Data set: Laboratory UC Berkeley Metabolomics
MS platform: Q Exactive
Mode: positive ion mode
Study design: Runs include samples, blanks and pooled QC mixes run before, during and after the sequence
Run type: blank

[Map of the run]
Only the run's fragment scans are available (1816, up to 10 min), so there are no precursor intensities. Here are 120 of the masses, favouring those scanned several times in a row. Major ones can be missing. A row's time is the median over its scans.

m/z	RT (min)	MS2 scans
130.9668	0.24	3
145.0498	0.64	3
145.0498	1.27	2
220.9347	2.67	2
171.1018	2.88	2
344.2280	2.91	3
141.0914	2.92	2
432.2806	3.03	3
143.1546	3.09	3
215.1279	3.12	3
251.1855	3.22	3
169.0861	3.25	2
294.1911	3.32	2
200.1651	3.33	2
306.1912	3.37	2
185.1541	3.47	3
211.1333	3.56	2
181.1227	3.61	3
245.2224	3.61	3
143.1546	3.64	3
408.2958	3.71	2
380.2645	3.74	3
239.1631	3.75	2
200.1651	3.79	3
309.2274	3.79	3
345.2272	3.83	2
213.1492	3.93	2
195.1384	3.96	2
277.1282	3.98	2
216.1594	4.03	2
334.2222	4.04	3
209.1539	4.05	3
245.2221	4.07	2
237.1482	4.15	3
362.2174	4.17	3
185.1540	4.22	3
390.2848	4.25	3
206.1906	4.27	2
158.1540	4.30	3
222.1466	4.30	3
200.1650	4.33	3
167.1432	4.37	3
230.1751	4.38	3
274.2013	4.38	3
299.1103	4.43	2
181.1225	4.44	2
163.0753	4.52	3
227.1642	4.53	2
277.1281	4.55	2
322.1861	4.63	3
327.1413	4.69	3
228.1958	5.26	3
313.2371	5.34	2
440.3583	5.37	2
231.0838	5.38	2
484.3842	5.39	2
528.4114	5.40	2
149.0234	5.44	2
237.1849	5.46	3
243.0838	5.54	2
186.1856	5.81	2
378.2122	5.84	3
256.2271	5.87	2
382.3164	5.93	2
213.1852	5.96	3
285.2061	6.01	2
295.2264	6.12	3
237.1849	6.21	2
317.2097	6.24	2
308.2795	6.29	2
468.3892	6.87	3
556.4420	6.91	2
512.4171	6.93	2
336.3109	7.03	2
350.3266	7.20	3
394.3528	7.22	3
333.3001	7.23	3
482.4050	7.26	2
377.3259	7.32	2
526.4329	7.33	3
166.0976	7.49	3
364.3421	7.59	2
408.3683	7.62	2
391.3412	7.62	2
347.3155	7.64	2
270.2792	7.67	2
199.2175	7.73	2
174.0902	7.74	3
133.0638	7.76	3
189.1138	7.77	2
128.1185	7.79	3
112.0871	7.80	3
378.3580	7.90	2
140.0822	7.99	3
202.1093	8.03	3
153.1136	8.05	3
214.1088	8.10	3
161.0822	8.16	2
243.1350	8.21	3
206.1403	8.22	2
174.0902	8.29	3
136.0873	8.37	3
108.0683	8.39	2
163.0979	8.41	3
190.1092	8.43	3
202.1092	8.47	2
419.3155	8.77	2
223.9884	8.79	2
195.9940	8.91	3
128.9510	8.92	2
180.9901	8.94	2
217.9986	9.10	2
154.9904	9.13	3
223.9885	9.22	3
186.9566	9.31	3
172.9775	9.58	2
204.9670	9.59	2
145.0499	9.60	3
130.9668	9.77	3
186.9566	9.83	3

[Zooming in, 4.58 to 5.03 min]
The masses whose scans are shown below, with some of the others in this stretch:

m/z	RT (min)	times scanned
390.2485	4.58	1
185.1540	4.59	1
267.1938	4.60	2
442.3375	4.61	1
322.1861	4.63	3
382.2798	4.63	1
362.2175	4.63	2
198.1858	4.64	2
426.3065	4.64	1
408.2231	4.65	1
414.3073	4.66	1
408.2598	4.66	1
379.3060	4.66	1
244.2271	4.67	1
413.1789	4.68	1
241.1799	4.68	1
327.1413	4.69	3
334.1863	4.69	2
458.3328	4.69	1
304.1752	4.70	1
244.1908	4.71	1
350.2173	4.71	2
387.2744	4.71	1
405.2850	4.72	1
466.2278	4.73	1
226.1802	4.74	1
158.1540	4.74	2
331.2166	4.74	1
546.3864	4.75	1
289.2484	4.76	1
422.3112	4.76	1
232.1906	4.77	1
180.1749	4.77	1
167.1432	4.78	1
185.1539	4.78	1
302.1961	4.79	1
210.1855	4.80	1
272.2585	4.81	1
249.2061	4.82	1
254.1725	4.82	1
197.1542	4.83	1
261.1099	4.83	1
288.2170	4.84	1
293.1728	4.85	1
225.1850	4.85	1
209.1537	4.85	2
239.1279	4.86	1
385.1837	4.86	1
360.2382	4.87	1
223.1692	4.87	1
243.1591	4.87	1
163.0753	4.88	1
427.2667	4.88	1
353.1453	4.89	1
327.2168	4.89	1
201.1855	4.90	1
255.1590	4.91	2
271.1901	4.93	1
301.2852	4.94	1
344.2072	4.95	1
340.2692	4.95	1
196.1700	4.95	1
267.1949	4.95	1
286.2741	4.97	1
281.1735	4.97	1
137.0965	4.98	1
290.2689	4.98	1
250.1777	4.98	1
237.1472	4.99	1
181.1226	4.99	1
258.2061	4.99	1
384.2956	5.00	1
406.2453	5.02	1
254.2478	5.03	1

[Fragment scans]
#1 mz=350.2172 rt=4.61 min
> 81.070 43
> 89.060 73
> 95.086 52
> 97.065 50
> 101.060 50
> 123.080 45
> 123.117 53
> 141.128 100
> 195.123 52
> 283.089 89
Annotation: Tentative composition C16H32NO7+. This spectrum alone may not be enough to confirm it. Estimated probability 0.69.
Peaks: 81.070 C6H9+; 89.060 C4H9O2+; 95.086 C7H11+; 97.065 C6H9O+; 101.060 C5H9O2+; 123.080 C8H11O+; 123.117 C9H15+; 141.128 C9H17O+; 195.123 C8H19O5+

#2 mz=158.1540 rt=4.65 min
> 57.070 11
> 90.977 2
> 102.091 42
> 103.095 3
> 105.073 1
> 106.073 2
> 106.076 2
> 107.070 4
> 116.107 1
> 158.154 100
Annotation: Likely formula C9H19NO ([M+H]+, ion C9H20NO+). Estimated probability 0.96.
Peaks: 57.070 C4H9+; 102.091 C5H12NO+ (loss of C4H8); 158.154 precursor

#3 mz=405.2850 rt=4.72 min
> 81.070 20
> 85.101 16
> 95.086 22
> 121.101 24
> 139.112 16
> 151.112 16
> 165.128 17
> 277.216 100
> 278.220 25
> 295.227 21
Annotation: Likely formula C21H40O7 ([M+H]+, ion C21H41O7+). Estimated probability 0.95.
Peaks: 81.070 C6H9+; 85.101 C6H13+; 95.086 C7H11+; 121.101 C9H13+; 139.112 C9H15O+; 151.112 C10H15O+; 165.128 C11H17O+; 277.216 C18H29O2+; 295.227 C18H31O3+

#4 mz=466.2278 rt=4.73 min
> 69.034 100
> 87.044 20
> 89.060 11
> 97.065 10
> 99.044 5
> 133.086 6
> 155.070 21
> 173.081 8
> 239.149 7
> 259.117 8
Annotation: [M+NH4]+ of C20H32O11; best candidate, uncertain: CC(O)CC(=O)OC(C)CC(=O)OC(C)CC(=O)OC(C)CC(=O)OC(C)CC(=O)O. Estimated probability 0.63.
Peaks: 69.034 C4H5O+; 87.044 C4H7O2+; 89.060 C4H9O2+; 97.065 C6H9O+; 99.044 C5H7O2+; 133.086 C6H13O3+; 155.070 C8H11O3+; 173.081 C8H13O4+; 239.149 C10H23O6+; 259.117 C12H19O6+
Candidates for C20H32O11 [M+NH4]+, with the chance of each: 63% CC(O)CC(=O)OC(C)CC(=O)OC(C)CC(=O)OC(C)CC(=O)OC(C)CC(=O)O; 37% other

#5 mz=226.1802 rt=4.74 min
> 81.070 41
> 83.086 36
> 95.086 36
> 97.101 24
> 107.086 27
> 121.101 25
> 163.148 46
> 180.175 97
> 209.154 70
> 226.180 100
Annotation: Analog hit: FA 13:1;O2 | [M+H-H2O]+ | delta -0.9840 | +HN -O. That gives C13H24NO2+. The scaffold is a hypothesis.
Peaks: 81.070 C6H9+; 83.086 C6H11+; 95.086 C7H11+; 97.101 C7H13+; 107.086 C8H11+; 121.101 C9H13+; 163.148 C12H19+ (loss of CH5NO2); 180.175 C12H22N+ (loss of CH2O2); 226.180 precursor

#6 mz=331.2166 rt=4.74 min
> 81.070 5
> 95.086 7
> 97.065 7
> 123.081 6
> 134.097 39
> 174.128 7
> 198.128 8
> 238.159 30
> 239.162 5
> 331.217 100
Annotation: By mass alone: 174.128 C12H16N+, 134.097 C9H12N+, 123.081 C8H11O+, 97.065 C6H9O+, 95.086 C7H11+, 81.070 C6H9+. Ranked ion formulas (unconfirmed): C23H27N2+ 0.28; C15H31N4O2S+ 0.09.

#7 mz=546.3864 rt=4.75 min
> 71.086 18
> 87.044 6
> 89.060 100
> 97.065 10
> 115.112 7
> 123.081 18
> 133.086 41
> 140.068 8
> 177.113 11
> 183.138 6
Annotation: By mass alone: 133.086 C6H13O3+, 123.081 C8H11O+, 115.112 C7H15O+, 97.065 C6H9O+, 89.060 C4H9O2+, 87.044 C4H7O2+, 71.086 C5H11+. Often a marker: 133.086 (polyethylene glycol unit), 89.060 (polyethylene glycol unit); isomers are possible.

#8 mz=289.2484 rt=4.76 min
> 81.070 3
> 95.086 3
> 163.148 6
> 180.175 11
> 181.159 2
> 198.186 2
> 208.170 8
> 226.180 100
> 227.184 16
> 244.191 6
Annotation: Tentative composition C15H33N2O3+. Estimated probability 0.61.
Peaks: 163.148 C12H19+; 180.175 C12H22N+; 208.170 C13H22NO+; 226.180 C13H24NO2+; 244.191 C13H26NO3+ (loss of C2H7N)

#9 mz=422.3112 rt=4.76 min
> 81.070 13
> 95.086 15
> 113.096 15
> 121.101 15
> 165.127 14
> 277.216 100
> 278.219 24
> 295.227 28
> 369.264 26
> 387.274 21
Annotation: Appears at about the same time as scan 3, and together they fit one molecule, C21H40O7, as [M+H]+ there and [M+NH4]+ here. That would make the ion C21H44NO7+.
Peaks: 81.070 C6H9+; 95.086 C7H11+; 113.096 C7H13O+; 121.101 C9H13+; 165.127 C11H17O+; 277.216 C18H29O2+; 295.227 C18H31O3+; 369.264 C21H37O5+ (loss of 2 H2O + NH3); 387.274 C21H39O6+ (loss of H2O + NH3)

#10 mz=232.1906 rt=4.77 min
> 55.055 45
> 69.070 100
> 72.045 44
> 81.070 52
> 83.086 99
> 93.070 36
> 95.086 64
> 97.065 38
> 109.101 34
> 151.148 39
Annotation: The ion is C12H26NO3+. Estimated probability 0.91.
Peaks: 55.055 C4H7+; 69.070 C5H9+; 72.045 C3H6NO+; 81.070 C6H9+; 83.086 C6H11+; 93.070 C7H9+; 95.086 C7H11+; 97.065 C6H9O+; 109.101 C8H13+; 151.148 C11H19+

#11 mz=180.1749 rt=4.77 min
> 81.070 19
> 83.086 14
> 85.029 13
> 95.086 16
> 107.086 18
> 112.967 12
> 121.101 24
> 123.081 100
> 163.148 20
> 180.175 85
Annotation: The ion is C12H22N+. May be an in-source fragment. Estimated probability 0.99.
Peaks: 81.070 C6H9+ (loss of C6H13N); 83.086 C6H11+ (loss of C6H11N); 95.086 C7H11+ (loss of C5H11N); 107.086 C8H11+ (loss of C4H11N); 121.101 C9H13+ (loss of C3H9N); 163.148 C12H19+ (loss of NH3); 180.175 precursor

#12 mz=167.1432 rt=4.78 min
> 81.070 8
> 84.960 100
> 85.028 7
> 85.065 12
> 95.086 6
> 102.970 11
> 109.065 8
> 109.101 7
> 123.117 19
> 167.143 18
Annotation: The ion is C11H19O+. Much of the strong signal is not assigned to this ion.

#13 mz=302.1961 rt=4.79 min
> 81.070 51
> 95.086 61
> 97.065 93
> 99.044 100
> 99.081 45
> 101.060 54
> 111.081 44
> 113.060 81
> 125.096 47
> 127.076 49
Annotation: The ion is C15H28NO5+. Estimated probability 0.97.
Peaks: 81.070 C6H9+; 95.086 C7H11+; 97.065 C6H9O+; 99.044 C5H7O2+; 99.081 C6H11O+; 101.060 C5H9O2+; 111.081 C7H11O+; 113.060 C6H9O2+; 125.096 C8H13O+; 127.076 C7H11O2+

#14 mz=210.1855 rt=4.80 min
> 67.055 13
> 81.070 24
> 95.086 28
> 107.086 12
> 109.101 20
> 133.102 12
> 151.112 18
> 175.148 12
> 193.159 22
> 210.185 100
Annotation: The ion is C13H24NO+. Estimated probability 0.96.
Peaks: 67.055 C5H7+; 81.070 C6H9+; 95.086 C7H11+; 107.086 C8H11+; 109.101 C8H13+; 133.102 C10H13+; 151.112 C10H15O+ (loss of C3H9N); 175.148 C13H19+ (loss of H2O + NH3); 193.159 C13H21O+ (loss of NH3); 210.185 precursor

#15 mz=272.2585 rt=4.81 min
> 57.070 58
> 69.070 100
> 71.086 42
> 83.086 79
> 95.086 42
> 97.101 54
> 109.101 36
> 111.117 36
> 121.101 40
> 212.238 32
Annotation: The ion is C16H34NO2+. Estimated probability 1.00.
Peaks: 57.070 C4H9+; 69.070 C5H9+; 71.086 C5H11+; 83.086 C6H11+; 95.086 C7H11+; 97.101 C7H13+; 109.101 C8H13+; 111.117 C8H15+; 121.101 C9H13+; 212.238 C14H30N+ (loss of C2H4O2)

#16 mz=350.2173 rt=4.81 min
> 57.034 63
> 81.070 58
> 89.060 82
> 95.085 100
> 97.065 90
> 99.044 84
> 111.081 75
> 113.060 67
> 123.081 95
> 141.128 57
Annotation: Tentative composition C16H32NO7+. Estimated probability 0.57.
Peaks: 57.034 C3H5O+; 81.070 C6H9+; 89.060 C4H9O2+; 95.085 C7H11+; 97.065 C6H9O+; 99.044 C5H7O2+; 111.081 C7H11O+; 113.060 C6H9O2+; 123.081 C8H11O+; 141.128 C9H17O+

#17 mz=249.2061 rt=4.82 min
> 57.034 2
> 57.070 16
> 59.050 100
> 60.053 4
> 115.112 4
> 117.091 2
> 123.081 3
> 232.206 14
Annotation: Likely formula C13H28O4 ([M+H]+, ion C13H29O4+). Estimated probability 0.96. Class: Organooxygen compounds.
Peaks: 57.070 C4H9+; 59.050 C3H7O+
Candidates for C13H28O4 [M+H]+, with the chance of each: 6% 2-[2-(2-butoxypropoxy)propoxy]propan-1-ol, CCCCOC(C)COC(C)COC(C)CO; 6% 3-[3-(3-butoxypropoxy)propoxy]propan-1-ol, CCCCOCCCOCCCOCCCO; 88% other

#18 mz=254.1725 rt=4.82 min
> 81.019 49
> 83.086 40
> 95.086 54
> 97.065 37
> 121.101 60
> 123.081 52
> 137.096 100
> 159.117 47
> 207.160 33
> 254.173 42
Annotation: Likely formula C12H25NO3 ([M+Na]+, ion C12H25NNaO3+). This ion alone may not settle the call. Estimated probability 0.73.
Peaks: 83.086 C6H11+; 95.086 C7H11+; 97.065 C6H9O+; 121.101 C9H13+; 123.081 C8H11O+; 137.096 C9H13O+; 159.117 C12H15+; 254.173 precursor

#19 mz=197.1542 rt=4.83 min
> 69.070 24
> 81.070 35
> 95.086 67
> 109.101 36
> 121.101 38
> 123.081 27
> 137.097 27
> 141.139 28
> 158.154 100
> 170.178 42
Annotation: The ion is C12H21O2+. Estimated probability 0.91.
Peaks: 69.070 C5H9+; 81.070 C6H9+; 95.086 C7H11+; 109.101 C8H13+ (loss of C4H8O2); 121.101 C9H13+ (loss of C3H8O2); 123.081 C8H11O+ (loss of C4H10O); 137.097 C9H13O+ (loss of C3H8O)

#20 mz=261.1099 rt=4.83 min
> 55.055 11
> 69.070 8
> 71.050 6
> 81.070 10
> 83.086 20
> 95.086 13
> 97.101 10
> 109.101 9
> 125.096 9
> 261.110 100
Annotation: Likely formula C13H18O4 ([M+Na]+, ion C13H18NaO4+). Estimated probability 0.86. Class: Benzene and substituted derivatives. This ion alone may not settle the call.
Peaks: 55.055 C4H7+; 69.070 C5H9+; 71.050 C4H7O+; 81.070 C6H9+; 83.086 C6H11+; 95.086 C7H11+; 97.101 C7H13+; 109.101 C8H13+; 125.096 C8H13O+; 261.110 precursor

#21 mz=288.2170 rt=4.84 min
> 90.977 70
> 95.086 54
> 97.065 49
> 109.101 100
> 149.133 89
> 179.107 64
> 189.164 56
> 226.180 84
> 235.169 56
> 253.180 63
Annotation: The ion is C15H30NO4+. Estimated probability 1.00.
Peaks: 95.086 C7H11+; 97.065 C6H9O+; 109.101 C8H13+; 149.133 C11H17+; 189.164 C14H21+; 226.180 C13H24NO2+ (loss of C2H6O2); 235.169 C15H23O2+ (loss of 2 H2O + NH3); 253.180 C15H25O3+ (loss of H2O + NH3)

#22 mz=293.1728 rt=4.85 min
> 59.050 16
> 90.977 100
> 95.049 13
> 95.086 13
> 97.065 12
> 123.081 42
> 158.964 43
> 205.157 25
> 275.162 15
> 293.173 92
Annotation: The ion is C15H26NaO4+. This ion alone may not settle the call. Estimated probability 0.95.
Peaks: 59.050 C3H7O+; 95.049 C6H7O+; 95.086 C7H11+; 97.065 C6H9O+; 123.081 C8H11O+; 205.157 C12H22NaO+ (loss of C3H4O3); 275.162 C15H24NaO3+ (loss of H2O); 293.173 precursor

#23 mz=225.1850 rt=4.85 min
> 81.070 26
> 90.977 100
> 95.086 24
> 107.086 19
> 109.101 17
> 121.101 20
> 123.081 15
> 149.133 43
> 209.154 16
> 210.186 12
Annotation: Likely formula C14H24O2 ([M+H]+, ion C14H25O2+). Estimated probability 0.88.
Peaks: 81.070 C6H9+; 95.086 C7H11+; 107.086 C8H11+; 109.101 C8H13+; 121.101 C9H13+; 123.081 C8H11O+; 149.133 C11H17+ (loss of C3H8O2); 209.154 C13H21O2+ (loss of CH4)

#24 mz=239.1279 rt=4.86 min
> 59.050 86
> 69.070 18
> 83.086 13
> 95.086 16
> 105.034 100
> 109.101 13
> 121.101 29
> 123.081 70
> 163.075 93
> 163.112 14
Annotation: Elutes with scan 20, and together they fit one molecule, C13H18O4, as [M+Na]+ there and [M+H]+ here. So this ion is probably C13H19O4+.
Peaks: 59.050 C3H7O+; 69.070 C5H9+; 83.086 C6H11+; 95.086 C7H11+; 105.034 C7H5O+; 109.101 C8H13+; 121.101 C9H13+; 123.081 C8H11O+; 163.075 C10H11O2+ (loss of C3H8O2); 163.112 C11H15O+ (loss of C2H4O3)

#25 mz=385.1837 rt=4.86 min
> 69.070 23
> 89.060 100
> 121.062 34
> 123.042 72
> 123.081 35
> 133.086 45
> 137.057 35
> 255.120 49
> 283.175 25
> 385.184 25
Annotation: By mass alone: 133.086 C6H13O3+, 123.081 C8H11O+, 89.060 C4H9O2+, 69.070 C5H9+. Often a marker: 133.086 (polyethylene glycol unit), 89.060 (polyethylene glycol unit); isomers are possible.

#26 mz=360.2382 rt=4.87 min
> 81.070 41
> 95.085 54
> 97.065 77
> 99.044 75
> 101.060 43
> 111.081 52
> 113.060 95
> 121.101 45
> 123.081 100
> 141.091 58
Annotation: Likely formula C18H30O6 ([M+NH4]+, ion C18H34NO6+). Estimated probability 0.88.
Peaks: 81.070 C6H9+; 95.085 C7H11+; 97.065 C6H9O+; 99.044 C5H7O2+; 101.060 C5H9O2+; 111.081 C7H11O+; 113.060 C6H9O2+; 121.101 C9H13+; 123.081 C8H11O+; 141.091 C8H13O2+

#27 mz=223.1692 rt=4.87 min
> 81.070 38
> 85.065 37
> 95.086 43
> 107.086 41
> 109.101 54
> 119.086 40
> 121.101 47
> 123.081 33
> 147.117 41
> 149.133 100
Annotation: The ion is C14H23O2+. Estimated probability 1.00.
Peaks: 81.070 C6H9+; 85.065 C5H9O+; 95.086 C7H11+; 107.086 C8H11+; 109.101 C8H13+; 119.086 C9H11+; 121.101 C9H13+; 123.081 C8H11O+; 147.117 C11H15+ (loss of C3H8O2); 149.133 C11H17+ (loss of C3H6O2)

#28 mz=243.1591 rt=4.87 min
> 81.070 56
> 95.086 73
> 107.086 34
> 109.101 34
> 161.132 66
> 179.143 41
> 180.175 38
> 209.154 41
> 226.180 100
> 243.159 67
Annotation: The ion is C13H23O4+. Estimated probability 1.00.
Peaks: 81.070 C6H9+; 95.086 C7H11+; 107.086 C8H11+; 109.101 C8H13+; 161.132 C12H17+; 179.143 C12H19O+ (loss of CH2O2 + H2O); 243.159 precursor

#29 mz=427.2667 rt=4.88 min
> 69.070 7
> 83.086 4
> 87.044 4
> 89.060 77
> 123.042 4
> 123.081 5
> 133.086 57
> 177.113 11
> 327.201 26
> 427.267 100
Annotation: Tentative composition C21H40NaO7+. This ion alone may not settle the call. Estimated probability 0.73.
Peaks: 69.070 C5H9+; 83.086 C6H11+; 87.044 C4H7O2+; 89.060 C4H9O2+; 123.042 C5H8NaO2+; 123.081 C8H11O+; 133.086 C6H13O3+; 177.113 C8H17O4+; 427.267 precursor

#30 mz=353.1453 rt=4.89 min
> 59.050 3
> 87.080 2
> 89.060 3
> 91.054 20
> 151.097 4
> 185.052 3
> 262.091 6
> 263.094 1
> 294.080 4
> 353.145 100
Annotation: Likely Benzyltriphenylphosphonium, c1ccc(C[P+](c2ccccc2)(c2ccccc2)c2ccccc2)cc1 (C25H22P, [M]+).

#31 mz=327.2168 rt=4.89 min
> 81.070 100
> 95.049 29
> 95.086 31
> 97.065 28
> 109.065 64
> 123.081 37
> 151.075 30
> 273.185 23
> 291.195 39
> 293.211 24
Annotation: The ion is C18H31O5+. Estimated probability 0.99.
Peaks: 81.070 C6H9+; 95.049 C6H7O+; 95.086 C7H11+; 97.065 C6H9O+; 109.065 C7H9O+; 123.081 C8H11O+; 151.075 C9H11O2+; 273.185 C18H25O2+ (loss of 3 H2O); 291.195 C18H27O3+ (loss of 2 H2O)

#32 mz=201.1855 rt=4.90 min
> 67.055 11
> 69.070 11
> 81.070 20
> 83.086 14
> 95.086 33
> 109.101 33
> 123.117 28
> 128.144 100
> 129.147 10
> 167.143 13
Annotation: Likely formula C12H24O2 ([M+H]+, ion C12H25O2+). Estimated probability 0.90.
Peaks: 67.055 C5H7+; 69.070 C5H9+; 81.070 C6H9+; 83.086 C6H11+; 95.086 C7H11+; 109.101 C8H13+; 123.117 C9H15+; 167.143 C11H19O+

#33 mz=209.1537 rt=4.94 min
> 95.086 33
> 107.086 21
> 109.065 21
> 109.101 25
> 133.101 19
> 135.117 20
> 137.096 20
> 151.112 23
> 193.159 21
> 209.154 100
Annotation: The ion is C13H21O2+. Estimated probability 0.94.
Peaks: 95.086 C7H11+; 107.086 C8H11+; 109.065 C7H9O+; 109.101 C8H13+; 133.101 C10H13+ (loss of C3H8O2); 135.117 C10H15+ (loss of C3H6O2); 137.096 C9H13O+ (loss of C4H8O); 151.112 C10H15O+ (loss of C3H6O); 209.154 precursor

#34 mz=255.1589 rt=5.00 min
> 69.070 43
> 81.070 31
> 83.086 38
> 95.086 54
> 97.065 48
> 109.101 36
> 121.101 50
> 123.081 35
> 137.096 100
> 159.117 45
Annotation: The ion is C14H23O4+. Estimated probability 0.97.
Peaks: 69.070 C5H9+; 81.070 C6H9+; 83.086 C6H11+; 95.086 C7H11+; 97.065 C6H9O+; 109.101 C8H13+; 121.101 C9H13+; 123.081 C8H11O+; 137.096 C9H13O+; 159.117 C12H15+

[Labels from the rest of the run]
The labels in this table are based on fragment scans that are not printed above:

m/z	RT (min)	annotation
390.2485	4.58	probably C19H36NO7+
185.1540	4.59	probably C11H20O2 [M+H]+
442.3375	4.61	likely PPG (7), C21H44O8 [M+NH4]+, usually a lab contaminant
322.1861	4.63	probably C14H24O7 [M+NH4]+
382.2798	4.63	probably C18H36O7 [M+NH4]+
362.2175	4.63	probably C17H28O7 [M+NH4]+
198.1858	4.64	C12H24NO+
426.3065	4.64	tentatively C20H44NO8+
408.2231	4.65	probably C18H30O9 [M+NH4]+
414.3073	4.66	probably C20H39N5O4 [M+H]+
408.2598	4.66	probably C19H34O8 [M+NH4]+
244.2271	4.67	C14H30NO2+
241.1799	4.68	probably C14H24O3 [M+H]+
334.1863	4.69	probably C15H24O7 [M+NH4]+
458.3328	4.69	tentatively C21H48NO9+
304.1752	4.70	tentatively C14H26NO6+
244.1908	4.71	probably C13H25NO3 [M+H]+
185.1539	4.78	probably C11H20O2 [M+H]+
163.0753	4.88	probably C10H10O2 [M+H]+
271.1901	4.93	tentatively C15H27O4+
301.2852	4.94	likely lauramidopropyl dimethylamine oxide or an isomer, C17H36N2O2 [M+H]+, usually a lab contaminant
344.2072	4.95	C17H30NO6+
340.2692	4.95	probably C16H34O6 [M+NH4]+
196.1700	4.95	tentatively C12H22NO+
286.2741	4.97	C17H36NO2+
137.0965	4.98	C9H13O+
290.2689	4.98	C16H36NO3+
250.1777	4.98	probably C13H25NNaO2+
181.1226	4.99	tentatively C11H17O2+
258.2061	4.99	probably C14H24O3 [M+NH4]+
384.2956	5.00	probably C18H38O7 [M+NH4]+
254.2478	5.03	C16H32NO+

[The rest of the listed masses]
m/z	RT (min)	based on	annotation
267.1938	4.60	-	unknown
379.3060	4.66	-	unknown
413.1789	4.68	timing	probably [M+Na]+ of the molecule that gives 408.2231 (C18H30O9)
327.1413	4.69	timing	probably [M+Na]+ of the molecule that gives 322.1861 (C14H24O7)
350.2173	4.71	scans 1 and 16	tentatively C16H32NO7+
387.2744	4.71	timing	probably [M+H-H2O]+ of the molecule that gives 405.2850 (C21H40O7)
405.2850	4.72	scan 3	probably C21H40O7 [M+H]+
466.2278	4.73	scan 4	tentatively CC(O)CC(=O)OC(C)CC(=O)OC(C)CC(=O)OC(C)CC(=O)OC(C)CC(=O)O, C20H32O11 [M+NH4]+
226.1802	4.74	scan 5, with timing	probably [M+H-H2O]+ of the molecule that gives 244.1908 (C13H25NO3)
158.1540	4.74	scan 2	probably C9H19NO [M+H]+
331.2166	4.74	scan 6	unknown
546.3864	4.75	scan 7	unknown
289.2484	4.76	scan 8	tentatively C15H33N2O3+
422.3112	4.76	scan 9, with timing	probably [M+NH4]+ of the molecule that gives 405.2850 (C21H40O7)
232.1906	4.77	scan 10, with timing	probably [M+H]+ of the molecule that gives 254.1725 (C12H25NO3)
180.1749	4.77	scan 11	C12H22N+
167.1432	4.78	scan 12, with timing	probably [M+H-H2O]+ of the molecule that gives 185.1539 (C11H20O2)
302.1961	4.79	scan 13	C15H28NO5+
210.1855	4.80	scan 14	C13H24NO+
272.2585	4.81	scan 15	C16H34NO2+
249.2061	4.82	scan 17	probably C13H28O4 [M+H]+
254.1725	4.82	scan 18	probably C12H25NO3 [M+Na]+
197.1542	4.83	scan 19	C12H21O2+
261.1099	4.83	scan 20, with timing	probably [M+Na]+ of the molecule that gives 239.1279 (C13H18O4)
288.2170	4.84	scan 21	C15H30NO4+
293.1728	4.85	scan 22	probably C15H26NaO4+
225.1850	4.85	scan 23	probably C14H24O2 [M+H]+
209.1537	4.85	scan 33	C13H21O2+
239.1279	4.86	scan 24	probably C13H18O4 [M+H]+
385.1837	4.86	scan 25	unknown
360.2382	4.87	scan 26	probably C18H30O6 [M+NH4]+
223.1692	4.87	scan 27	C14H23O2+
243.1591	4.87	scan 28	C13H23O4+
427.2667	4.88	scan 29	tentatively C21H40NaO7+
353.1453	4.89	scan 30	likely Benzyltriphenylphosphonium, C25H22P [M]+, usually a lab contaminant
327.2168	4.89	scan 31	C18H31O5+
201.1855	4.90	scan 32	probably C12H24O2 [M+H]+
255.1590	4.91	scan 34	C14H23O4+
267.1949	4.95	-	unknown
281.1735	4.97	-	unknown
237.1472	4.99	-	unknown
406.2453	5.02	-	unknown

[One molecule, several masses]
- At 4.63 min, 2 masses probably come from one molecule, C14H24O7: 322.1861 [M+NH4]+ and 327.1413 [M+Na]+.
- At 4.65 min, 2 masses probably come from one molecule, C18H30O9: 408.2231 [M+NH4]+ and 413.1789 [M+Na]+.
- At 4.71 min, 2 masses probably come from one molecule, C13H25NO3: 244.1908 [M+H]+ and 226.1802 [M+H-H2O]+.
- At 4.72 min, 3 masses probably come from one molecule, C21H40O7: 405.2850 [M+H]+, 422.3112 [M+NH4]+ and 387.2744 [M+H-H2O]+.
- At 4.78 min, 2 masses probably come from one molecule, C11H20O2: 185.1539 [M+H]+ and 167.1432 [M+H-H2O]+.
- At 4.82 min, 2 masses probably come from one molecule, C12H25NO3: 254.1725 [M+Na]+ and 232.1906 [M+H]+.
- At 4.86 min, 2 masses probably come from one molecule, C13H18O4: 239.1279 [M+H]+ and 261.1099 [M+Na]+.